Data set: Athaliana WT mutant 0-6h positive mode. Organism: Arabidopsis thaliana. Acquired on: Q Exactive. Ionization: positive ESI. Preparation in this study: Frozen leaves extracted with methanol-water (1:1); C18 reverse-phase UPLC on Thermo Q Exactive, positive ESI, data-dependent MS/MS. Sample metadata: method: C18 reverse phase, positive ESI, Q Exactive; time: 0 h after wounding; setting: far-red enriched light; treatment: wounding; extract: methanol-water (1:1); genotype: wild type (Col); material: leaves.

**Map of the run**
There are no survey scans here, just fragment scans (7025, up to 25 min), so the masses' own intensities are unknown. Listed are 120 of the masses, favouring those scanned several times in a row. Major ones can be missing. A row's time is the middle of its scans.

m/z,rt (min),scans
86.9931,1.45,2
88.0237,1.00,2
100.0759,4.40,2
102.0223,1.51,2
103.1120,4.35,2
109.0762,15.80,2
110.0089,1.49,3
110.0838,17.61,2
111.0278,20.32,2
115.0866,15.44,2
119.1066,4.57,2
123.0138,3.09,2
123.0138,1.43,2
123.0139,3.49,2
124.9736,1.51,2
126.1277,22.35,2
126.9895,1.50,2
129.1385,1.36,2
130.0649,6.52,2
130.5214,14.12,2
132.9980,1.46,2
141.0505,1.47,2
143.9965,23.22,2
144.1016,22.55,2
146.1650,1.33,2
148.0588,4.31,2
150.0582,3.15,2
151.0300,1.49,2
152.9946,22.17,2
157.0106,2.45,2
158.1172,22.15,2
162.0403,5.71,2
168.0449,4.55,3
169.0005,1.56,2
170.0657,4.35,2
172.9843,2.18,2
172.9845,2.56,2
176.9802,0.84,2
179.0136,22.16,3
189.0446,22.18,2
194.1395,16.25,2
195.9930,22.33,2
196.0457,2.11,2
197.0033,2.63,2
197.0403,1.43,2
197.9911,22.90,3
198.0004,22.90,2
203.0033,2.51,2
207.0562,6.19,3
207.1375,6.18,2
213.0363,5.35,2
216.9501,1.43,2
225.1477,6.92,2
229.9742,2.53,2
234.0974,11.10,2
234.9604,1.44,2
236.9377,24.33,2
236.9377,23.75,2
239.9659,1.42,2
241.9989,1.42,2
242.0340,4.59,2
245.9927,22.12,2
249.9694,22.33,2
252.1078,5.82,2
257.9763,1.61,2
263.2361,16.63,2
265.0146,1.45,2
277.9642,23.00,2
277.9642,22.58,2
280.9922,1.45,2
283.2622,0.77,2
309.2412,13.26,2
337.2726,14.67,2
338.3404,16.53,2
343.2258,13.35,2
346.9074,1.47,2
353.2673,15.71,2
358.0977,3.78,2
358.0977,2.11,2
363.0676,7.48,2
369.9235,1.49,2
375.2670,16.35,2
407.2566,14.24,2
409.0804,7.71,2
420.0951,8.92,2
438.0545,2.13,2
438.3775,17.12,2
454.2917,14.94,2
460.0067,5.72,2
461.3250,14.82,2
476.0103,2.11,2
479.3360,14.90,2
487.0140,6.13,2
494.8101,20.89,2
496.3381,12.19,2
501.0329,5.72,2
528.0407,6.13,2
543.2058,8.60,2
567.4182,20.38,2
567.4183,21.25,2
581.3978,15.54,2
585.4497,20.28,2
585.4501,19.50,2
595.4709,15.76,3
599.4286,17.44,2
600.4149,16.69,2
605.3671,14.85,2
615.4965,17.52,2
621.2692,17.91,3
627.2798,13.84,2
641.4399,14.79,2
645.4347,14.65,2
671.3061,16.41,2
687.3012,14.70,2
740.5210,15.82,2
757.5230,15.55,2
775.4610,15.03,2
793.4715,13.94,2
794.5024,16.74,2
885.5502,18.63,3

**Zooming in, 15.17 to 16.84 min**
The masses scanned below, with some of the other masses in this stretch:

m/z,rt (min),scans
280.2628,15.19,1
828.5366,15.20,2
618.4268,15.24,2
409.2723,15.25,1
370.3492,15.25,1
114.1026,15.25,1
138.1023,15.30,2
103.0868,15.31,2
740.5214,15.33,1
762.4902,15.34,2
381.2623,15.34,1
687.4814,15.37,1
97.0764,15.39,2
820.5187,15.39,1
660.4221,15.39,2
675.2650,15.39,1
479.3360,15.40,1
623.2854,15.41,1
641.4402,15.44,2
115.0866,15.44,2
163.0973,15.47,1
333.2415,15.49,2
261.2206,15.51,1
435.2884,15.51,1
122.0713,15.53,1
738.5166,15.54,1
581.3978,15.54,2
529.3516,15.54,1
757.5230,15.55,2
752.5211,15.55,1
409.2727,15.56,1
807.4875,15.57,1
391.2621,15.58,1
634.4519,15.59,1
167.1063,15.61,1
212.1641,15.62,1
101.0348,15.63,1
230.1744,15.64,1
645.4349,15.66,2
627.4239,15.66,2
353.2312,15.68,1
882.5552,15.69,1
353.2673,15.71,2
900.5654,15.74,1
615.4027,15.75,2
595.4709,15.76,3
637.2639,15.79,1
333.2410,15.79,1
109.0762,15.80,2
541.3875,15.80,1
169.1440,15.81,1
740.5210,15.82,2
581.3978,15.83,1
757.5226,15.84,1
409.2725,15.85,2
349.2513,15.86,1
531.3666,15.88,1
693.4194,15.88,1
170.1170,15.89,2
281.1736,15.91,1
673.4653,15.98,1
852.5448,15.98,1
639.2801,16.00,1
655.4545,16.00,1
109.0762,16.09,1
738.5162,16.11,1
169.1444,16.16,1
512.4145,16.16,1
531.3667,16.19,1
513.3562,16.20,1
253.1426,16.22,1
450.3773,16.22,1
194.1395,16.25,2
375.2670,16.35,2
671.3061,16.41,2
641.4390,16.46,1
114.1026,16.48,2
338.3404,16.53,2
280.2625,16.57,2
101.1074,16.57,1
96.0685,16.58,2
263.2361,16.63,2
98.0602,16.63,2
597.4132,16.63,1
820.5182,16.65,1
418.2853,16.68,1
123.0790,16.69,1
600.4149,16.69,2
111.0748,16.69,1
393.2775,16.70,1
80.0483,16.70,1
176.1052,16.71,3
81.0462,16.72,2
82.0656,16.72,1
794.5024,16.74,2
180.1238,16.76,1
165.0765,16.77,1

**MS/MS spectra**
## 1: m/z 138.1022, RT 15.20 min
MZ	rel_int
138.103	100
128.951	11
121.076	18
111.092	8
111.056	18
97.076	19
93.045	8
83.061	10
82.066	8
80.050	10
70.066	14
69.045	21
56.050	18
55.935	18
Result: Peaks explained: 121.076 C7H9N2+, 97.076 C5H9N2+, 69.045 C3H5N2+. Ion formula C7H12N3+; adduct and structure open.

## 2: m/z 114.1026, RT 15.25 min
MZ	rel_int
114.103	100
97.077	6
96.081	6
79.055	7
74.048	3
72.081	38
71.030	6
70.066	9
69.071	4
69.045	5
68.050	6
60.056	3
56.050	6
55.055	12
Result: Assigned ions: 72.081 C4H10N+, 55.055 C4H7+. Ion formula C5H12N3+; adduct and structure open.

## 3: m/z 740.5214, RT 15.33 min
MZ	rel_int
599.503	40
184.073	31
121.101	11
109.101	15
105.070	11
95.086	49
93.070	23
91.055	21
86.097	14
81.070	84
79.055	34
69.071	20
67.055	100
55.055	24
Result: Fragments: 81.070 C6H9+, 67.055 C5H7+. Ion formula C41H75NO8P+; adduct and structure open. Likely class: Glycerophospholipids.

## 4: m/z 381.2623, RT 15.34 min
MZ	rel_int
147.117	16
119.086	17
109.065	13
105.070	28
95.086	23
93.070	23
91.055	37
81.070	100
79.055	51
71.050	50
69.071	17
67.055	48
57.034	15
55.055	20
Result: Peaks explained: 81.070 C6H9+, 79.055 C6H7+. Ion formula C22H37O5+; adduct and structure open.

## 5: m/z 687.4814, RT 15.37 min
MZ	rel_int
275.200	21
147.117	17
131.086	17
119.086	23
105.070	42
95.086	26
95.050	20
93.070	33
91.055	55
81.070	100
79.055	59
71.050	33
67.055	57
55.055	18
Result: Ranked ion formulas (unconfirmed): C41H67O8+, score 0.83. The first would be C41H66O8 as [M+H]+. If C41H67O8+: peaks explained: 91.055 C7H7+, 81.070 C6H9+, 79.055 C6H7+, 67.055 C5H7+. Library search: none.

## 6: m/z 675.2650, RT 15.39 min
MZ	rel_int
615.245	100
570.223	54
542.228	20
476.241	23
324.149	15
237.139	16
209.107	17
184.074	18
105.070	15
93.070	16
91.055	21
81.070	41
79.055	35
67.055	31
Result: Small ions: 93.070 C7H9+, 91.055 C7H7+, 81.070 C6H9+, 79.055 C6H7+, 67.055 C5H7+. Formula: undetermined. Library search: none.

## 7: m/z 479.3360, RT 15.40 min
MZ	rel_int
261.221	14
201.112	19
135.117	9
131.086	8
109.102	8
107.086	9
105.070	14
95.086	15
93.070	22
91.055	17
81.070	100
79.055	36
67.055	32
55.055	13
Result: Peaks explained: 93.070 C7H9+, 81.070 C6H9+, 79.055 C6H7+, 67.055 C5H7+. Ion formula C28H47O6+; adduct and structure open.

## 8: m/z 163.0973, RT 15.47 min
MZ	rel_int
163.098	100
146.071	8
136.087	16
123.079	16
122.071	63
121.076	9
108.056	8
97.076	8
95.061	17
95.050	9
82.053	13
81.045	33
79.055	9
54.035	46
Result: Peaks explained: 122.071 C6H8N3+, 81.045 C4H5N2+, 54.035 C3H4N+. Ion formula C8H11N4+; adduct and structure open.

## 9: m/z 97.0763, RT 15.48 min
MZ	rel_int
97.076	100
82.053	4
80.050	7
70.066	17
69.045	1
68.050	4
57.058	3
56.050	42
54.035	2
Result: Assigned product ions: 80.050 C5H6N+, 70.066 C4H8N+, 56.050 C3H6N+. Ion formula C5H9N2+; adduct and structure open.

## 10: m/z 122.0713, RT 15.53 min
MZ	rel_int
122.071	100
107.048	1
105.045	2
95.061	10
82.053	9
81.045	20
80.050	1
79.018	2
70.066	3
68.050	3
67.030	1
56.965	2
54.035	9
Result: Assigned ions: 95.061 C5H7N2+, 81.045 C4H5N2+, 68.050 C4H6N+, 54.035 C3H4N+. Ion formula C6H8N3+; adduct and structure open.

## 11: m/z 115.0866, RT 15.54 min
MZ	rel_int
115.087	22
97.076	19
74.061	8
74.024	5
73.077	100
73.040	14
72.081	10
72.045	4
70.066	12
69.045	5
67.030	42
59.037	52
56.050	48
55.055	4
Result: Peaks explained: 97.076 C5H9N2+, 73.077 C3H9N2+, 73.040 C2H5N2O+, 70.066 C4H8N+, 67.030 C3H3N2+, 56.050 C3H6N+. Ion C5H11N2O+, likely [M+H]+ of C5H10N2O; structure open.

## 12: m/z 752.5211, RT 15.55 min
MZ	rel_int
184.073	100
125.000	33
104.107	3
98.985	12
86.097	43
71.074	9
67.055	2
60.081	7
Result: Assigned ions: 184.073 C5H15NO4P+, 125.000 C2H6O4P+, 86.097 C5H12N+. Fragments are those of a phosphatidylcholine. Mass fits PC 34:5, C42H74NO8P, as [M+H]+.

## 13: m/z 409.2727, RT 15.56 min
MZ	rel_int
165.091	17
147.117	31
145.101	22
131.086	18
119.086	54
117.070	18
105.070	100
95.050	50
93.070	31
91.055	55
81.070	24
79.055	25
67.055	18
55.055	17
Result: Peaks explained: 147.117 C11H15+, 119.086 C9H11+, 105.070 C8H9+, 95.050 C6H7O+, 93.070 C7H9+, 91.055 C7H7+. Ion formula C27H37O3+; adduct and structure open.

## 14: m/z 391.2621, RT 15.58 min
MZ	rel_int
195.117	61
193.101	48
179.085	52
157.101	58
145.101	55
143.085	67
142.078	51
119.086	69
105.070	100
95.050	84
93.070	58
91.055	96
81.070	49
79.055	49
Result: Ion formula C27H35O2+; adduct and structure open. This ion alone may not settle the call.

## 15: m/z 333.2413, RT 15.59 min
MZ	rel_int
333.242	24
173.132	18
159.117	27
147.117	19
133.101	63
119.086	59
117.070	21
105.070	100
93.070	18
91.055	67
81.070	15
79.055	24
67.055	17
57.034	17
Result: Assigned product ions: 159.117 C12H15+, 133.101 C10H13+, 119.086 C9H11+, 105.070 C8H9+, 91.055 C7H7+, 79.055 C6H7+. Ion formula C21H33O3+; adduct and structure open.

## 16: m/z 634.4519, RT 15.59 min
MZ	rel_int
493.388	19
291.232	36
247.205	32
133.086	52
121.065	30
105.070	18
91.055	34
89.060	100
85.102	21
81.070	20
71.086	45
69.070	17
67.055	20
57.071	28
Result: Assigned product ions: 133.086 C6H13O3+, 89.060 C4H9O2+. [M+NH4]+ of C33H60O10. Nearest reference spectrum Nonoxynol-9, CCCCCCCCCc1ccc(OCCOCCOCCOCCOCCOCCOCCOCCOCCO)cc1; the fit is partial, so an isomer is as likely.

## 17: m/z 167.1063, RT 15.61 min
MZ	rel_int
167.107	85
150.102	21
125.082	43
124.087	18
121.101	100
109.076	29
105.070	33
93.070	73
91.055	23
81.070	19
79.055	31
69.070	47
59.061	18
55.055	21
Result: Fragments: 121.101 C9H13+, 93.070 C7H9+. Ion formula C10H15O2+; adduct and structure open.
Chance of each structure for C10H14O2 [M+H]+: Nepetalactone, CC1=COC(=O)C2C(C)CCC12 (25%); Wine lactone, CC1=CC2OC(=O)C(C)C2CC1 (16%); Mintlactone, CC1=C2CCC(C)CC2OC1=O (11%); 3,5-dimethyl-5,6,7,7a-tetrahydro-4H-1-benzofuran-2-one, CC1=C2CC(C)CCC2OC1=O (9%); other (39%)

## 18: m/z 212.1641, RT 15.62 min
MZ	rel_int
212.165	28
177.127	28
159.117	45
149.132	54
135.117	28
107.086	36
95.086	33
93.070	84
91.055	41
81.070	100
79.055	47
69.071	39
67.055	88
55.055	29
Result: Fragment formulas: 81.070 C6H9+, 67.055 C5H7+. Ion formula C12H22NO2+; adduct and structure open.

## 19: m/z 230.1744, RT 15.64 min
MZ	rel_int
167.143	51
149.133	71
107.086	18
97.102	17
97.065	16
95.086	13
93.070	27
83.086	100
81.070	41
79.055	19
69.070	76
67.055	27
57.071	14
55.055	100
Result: Assigned ions: 149.133 C11H17+, 83.086 C6H11+, 69.070 C5H9+, 55.055 C4H7+. Ion formula C12H24NO3+; adduct and structure open.

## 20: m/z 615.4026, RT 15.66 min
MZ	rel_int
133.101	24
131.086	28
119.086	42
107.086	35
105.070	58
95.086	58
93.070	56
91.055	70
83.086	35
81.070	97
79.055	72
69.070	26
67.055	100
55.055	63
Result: Ion formula C40H55O5+; adduct and structure open. This ion alone may not settle the call.

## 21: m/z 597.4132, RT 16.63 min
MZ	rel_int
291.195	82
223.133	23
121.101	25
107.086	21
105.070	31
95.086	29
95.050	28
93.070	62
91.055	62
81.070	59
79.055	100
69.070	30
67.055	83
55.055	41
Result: Best ion formula, uncertain: C37H57O6+.

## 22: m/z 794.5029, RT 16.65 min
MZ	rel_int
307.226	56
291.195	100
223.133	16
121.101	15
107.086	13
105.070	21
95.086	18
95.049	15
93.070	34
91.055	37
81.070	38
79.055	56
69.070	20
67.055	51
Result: Fragments: 291.195 C18H27O3+, 79.055 C6H7+. Ion C43H72NO12+, likely [M+NH4]+ of C43H68O12; structure open.

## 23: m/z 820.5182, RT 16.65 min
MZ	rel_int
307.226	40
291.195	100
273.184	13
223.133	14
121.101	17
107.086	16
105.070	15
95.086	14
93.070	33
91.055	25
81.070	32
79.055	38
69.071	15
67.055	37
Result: Assigned ions: 121.101 C9H13+, 93.070 C7H9+, 91.055 C7H7+, 81.070 C6H9+, 79.055 C6H7+, 67.055 C5H7+. Ion C45H74NO12+, likely [M+NH4]+ of C45H70O12; structure open.
Chance of each structure for C45H70O12 [M+NH4]+: arabidopside B, CCC=CCC1C(=O)C=CC1CCCCCCCC(=O)OCC(COC1OC(CO)C(O)C(O)C1O)OC(=O)CCCCCCCC1C=CC(=O)C1CC=CCC (26%); other (74%)

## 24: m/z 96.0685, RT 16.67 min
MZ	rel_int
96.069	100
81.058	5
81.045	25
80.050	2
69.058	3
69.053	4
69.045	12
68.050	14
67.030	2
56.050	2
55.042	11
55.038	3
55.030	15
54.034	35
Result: Small ions: 81.045 C4H5N2+, 69.045 C3H5N2+, 68.050 C4H6N+, 55.030 C2H3N2+, 54.034 C3H4N+. Formula: undetermined. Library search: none.

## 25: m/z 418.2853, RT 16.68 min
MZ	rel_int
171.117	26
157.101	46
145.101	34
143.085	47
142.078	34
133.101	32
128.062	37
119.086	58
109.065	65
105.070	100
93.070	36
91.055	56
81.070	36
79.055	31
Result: Small ions: 143.085 C11H11+, 119.086 C9H11+, 109.065 C7H9O+, 105.070 C8H9+, 91.055 C7H7+. Ranked ion formulas (unconfirmed): C27H36N3O+, score 0.28. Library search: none.

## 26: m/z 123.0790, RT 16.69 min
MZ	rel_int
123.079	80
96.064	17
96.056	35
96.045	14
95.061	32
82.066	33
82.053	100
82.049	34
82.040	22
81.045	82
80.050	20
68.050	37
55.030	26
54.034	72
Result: Small ions: 96.056 C4H6N3+, 82.066 C5H8N+, 81.045 C4H5N2+, 68.050 C4H6N+, 54.034 C3H4N+. Formula: undetermined. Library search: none.

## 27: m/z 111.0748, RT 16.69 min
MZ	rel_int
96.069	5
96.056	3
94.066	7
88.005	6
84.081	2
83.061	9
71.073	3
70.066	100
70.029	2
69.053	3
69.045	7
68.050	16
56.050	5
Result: Formula: undetermined. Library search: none.

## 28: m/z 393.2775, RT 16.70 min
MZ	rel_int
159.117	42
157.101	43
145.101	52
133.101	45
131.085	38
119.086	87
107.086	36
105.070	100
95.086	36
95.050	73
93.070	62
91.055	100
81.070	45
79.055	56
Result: Fragment formulas: 105.070 C8H9+, 91.055 C7H7+. Ion C27H37O2+, likely [M+H]+ of C27H36O2; structure open. Likely class: Prenol lipids.
Chance of each structure for C27H36O2 [M+H]+: 3-hydroxy-10'-apo-alpha-carotenal, CC(C=CC=O)=CC=CC=C(C)C=CC=C(C)C=CC1C(C)=CC(O)CC1(C)C (28%); other (72%)

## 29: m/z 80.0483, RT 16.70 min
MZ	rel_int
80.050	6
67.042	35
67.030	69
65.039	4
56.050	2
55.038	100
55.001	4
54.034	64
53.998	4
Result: Small ions: 54.034 C3H4N+. Formula: undetermined. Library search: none.

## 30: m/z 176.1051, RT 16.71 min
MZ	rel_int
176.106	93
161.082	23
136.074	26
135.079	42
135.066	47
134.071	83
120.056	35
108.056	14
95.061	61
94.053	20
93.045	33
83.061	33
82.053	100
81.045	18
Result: Small ions: 134.071 C7H8N3+, 120.056 C6H6N3+, 108.056 C5H6N3+, 83.061 C4H7N2+. Formula: undetermined. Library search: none.

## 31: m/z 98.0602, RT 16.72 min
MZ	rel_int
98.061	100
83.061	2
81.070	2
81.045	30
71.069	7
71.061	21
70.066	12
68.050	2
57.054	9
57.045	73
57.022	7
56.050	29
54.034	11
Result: Losses from the precursor: CO to 70.066, C2H2O to 56.050. Small ions: 70.066 C4H8N+, 57.045 C2H5N2+, 56.050 C3H6N+, 54.034 C3H4N+. Formula: undetermined. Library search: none.

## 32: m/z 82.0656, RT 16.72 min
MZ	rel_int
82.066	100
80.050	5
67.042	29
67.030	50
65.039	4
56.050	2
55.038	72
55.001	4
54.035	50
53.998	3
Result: Losses from the precursor: C2H4 to 54.035. Assigned product ions: 65.039 C5H5+, 54.035 C3H4N+. Ion C5H8N+, likely [M+H]+ of C5H7N; structure open.

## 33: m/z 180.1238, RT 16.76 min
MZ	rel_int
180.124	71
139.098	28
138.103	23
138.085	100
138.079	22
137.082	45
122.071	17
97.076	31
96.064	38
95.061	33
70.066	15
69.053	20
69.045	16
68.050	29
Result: Fragments: 137.082 C6H9N4+, 95.061 C5H7N2+. Best ion formula, uncertain: C8H14N5+.

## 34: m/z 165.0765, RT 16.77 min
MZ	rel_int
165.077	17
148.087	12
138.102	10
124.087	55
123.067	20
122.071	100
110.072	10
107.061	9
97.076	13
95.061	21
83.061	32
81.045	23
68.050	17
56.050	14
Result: Losses from the precursor: C2H2O to 123.067, HNCO to 122.071. Fragments: 123.067 C5H7N4+, 122.071 C6H8N3+, 95.061 C5H7N2+, 83.061 C4H7N2+, 81.045 C4H5N2+, 68.050 C4H6N+. Ion C7H9N4O+, likely [M+H]+ of C7H8N4O; structure open.

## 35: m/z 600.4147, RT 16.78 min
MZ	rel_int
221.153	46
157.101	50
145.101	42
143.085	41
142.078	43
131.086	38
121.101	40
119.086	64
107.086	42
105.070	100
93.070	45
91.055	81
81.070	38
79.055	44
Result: Best ion formula, uncertain: C40H55O4+. What was isolated is the M+1 isotope of that ion.

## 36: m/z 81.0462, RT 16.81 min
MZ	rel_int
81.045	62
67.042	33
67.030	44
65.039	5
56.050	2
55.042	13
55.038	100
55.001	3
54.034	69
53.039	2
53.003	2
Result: Losses from the precursor: HCN to 54.034. Assigned product ions: 67.030 C3H3N2+, 54.034 C3H4N+. Ion C4H5N2+, likely [M+H]+ of C4H4N2; structure open.

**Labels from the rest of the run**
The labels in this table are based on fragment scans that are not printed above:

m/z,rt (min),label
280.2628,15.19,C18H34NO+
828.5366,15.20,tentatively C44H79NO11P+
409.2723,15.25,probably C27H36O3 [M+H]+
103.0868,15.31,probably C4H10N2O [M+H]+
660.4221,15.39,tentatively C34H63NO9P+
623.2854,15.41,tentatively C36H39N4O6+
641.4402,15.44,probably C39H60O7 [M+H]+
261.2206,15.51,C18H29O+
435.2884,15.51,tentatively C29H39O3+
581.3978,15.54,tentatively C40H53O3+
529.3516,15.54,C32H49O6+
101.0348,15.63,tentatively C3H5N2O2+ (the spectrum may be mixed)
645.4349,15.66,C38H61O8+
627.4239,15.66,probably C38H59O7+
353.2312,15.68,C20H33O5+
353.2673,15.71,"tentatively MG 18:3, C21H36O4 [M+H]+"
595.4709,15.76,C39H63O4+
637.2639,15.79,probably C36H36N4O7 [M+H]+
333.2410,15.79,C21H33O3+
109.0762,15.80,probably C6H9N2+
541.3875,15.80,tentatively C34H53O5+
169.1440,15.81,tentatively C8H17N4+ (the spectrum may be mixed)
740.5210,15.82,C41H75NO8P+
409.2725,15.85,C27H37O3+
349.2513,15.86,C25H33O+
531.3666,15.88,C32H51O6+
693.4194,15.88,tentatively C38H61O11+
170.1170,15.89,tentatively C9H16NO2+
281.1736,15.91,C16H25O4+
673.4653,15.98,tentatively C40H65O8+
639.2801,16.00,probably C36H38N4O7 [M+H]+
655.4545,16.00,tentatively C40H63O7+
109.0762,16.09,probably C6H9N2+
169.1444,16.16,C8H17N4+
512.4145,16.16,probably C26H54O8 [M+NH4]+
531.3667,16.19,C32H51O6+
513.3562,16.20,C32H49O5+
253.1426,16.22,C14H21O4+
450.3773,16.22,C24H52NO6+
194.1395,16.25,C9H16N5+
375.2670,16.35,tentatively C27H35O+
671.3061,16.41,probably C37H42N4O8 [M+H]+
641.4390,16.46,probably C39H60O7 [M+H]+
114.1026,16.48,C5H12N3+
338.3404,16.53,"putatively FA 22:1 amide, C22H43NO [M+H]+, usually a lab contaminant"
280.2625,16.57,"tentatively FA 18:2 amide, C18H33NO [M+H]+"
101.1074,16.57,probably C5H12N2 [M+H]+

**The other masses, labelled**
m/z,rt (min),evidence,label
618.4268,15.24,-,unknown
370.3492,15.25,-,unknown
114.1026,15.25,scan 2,C5H12N3+
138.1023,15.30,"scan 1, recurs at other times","C7H12N3+ (perhaps background, or a peak's tail)"
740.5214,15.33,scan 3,C41H75NO8P+
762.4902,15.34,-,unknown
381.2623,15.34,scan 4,C22H37O5+
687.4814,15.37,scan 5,unknown
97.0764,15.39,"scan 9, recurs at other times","C5H9N2+ (perhaps background, or a peak's tail)"
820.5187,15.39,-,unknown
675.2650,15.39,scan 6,unknown
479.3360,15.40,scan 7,C28H47O6+
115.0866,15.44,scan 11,probably C5H10N2O [M+H]+
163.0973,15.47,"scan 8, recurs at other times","C8H11N4+ (perhaps background, or a peak's tail)"
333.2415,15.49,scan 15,C21H33O3+
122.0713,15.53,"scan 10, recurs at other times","C6H8N3+ (perhaps background, or a peak's tail)"
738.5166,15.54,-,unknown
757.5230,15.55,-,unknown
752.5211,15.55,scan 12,"PC 34:5, C42H74NO8P [M+H]+"
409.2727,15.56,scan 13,C27H37O3+
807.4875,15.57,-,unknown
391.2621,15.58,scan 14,probably C27H35O2+
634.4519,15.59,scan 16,"tentatively Nonoxynol-9 or an isomer, C33H60O10 [M+NH4]+, usually a lab contaminant"
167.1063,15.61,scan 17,C10H15O2+
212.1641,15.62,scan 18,C12H22NO2+
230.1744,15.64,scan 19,C12H24NO3+
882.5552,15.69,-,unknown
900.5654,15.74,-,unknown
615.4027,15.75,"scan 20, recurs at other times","probably C40H55O5+ (perhaps background, or a peak's tail)"
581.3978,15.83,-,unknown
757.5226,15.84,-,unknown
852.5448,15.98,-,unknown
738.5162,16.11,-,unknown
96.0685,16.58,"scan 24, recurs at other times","unknown (perhaps background, or a peak's tail)"
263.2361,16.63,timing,probably [M+H-NH3]+ of the molecule that gives 280.2625 (tentatively FA 18:2 amide)
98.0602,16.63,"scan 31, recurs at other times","unknown (perhaps background, or a peak's tail)"
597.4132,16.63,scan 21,tentatively C37H57O6+
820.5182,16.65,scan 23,probably C45H70O12 [M+NH4]+
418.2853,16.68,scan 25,unknown
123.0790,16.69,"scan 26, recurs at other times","unknown (perhaps background, or a peak's tail)"
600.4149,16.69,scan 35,perhaps an isotope peak of C40H55O4+
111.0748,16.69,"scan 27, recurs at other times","unknown (perhaps background, or a peak's tail)"
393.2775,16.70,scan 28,probably C27H36O2 [M+H]+
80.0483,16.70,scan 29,unknown
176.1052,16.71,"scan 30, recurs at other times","unknown (perhaps background, or a peak's tail)"
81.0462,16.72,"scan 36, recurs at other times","probably C4H4N2 [M+H]+ (perhaps background, or a peak's tail)"
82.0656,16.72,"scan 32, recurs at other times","probably C5H7N [M+H]+ (perhaps background, or a peak's tail)"
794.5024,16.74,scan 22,probably C43H68O12 [M+NH4]+
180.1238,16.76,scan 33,tentatively C8H14N5+
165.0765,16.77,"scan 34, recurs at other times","probably C7H8N4O [M+H]+ (perhaps background, or a peak's tail)"

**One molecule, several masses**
- At 16.57 min, 2 masses probably come from one molecule, tentatively FA 18:2 amide (C18H33NO): 280.2625 [M+H]+ and 263.2361 [M+H-NH3]+.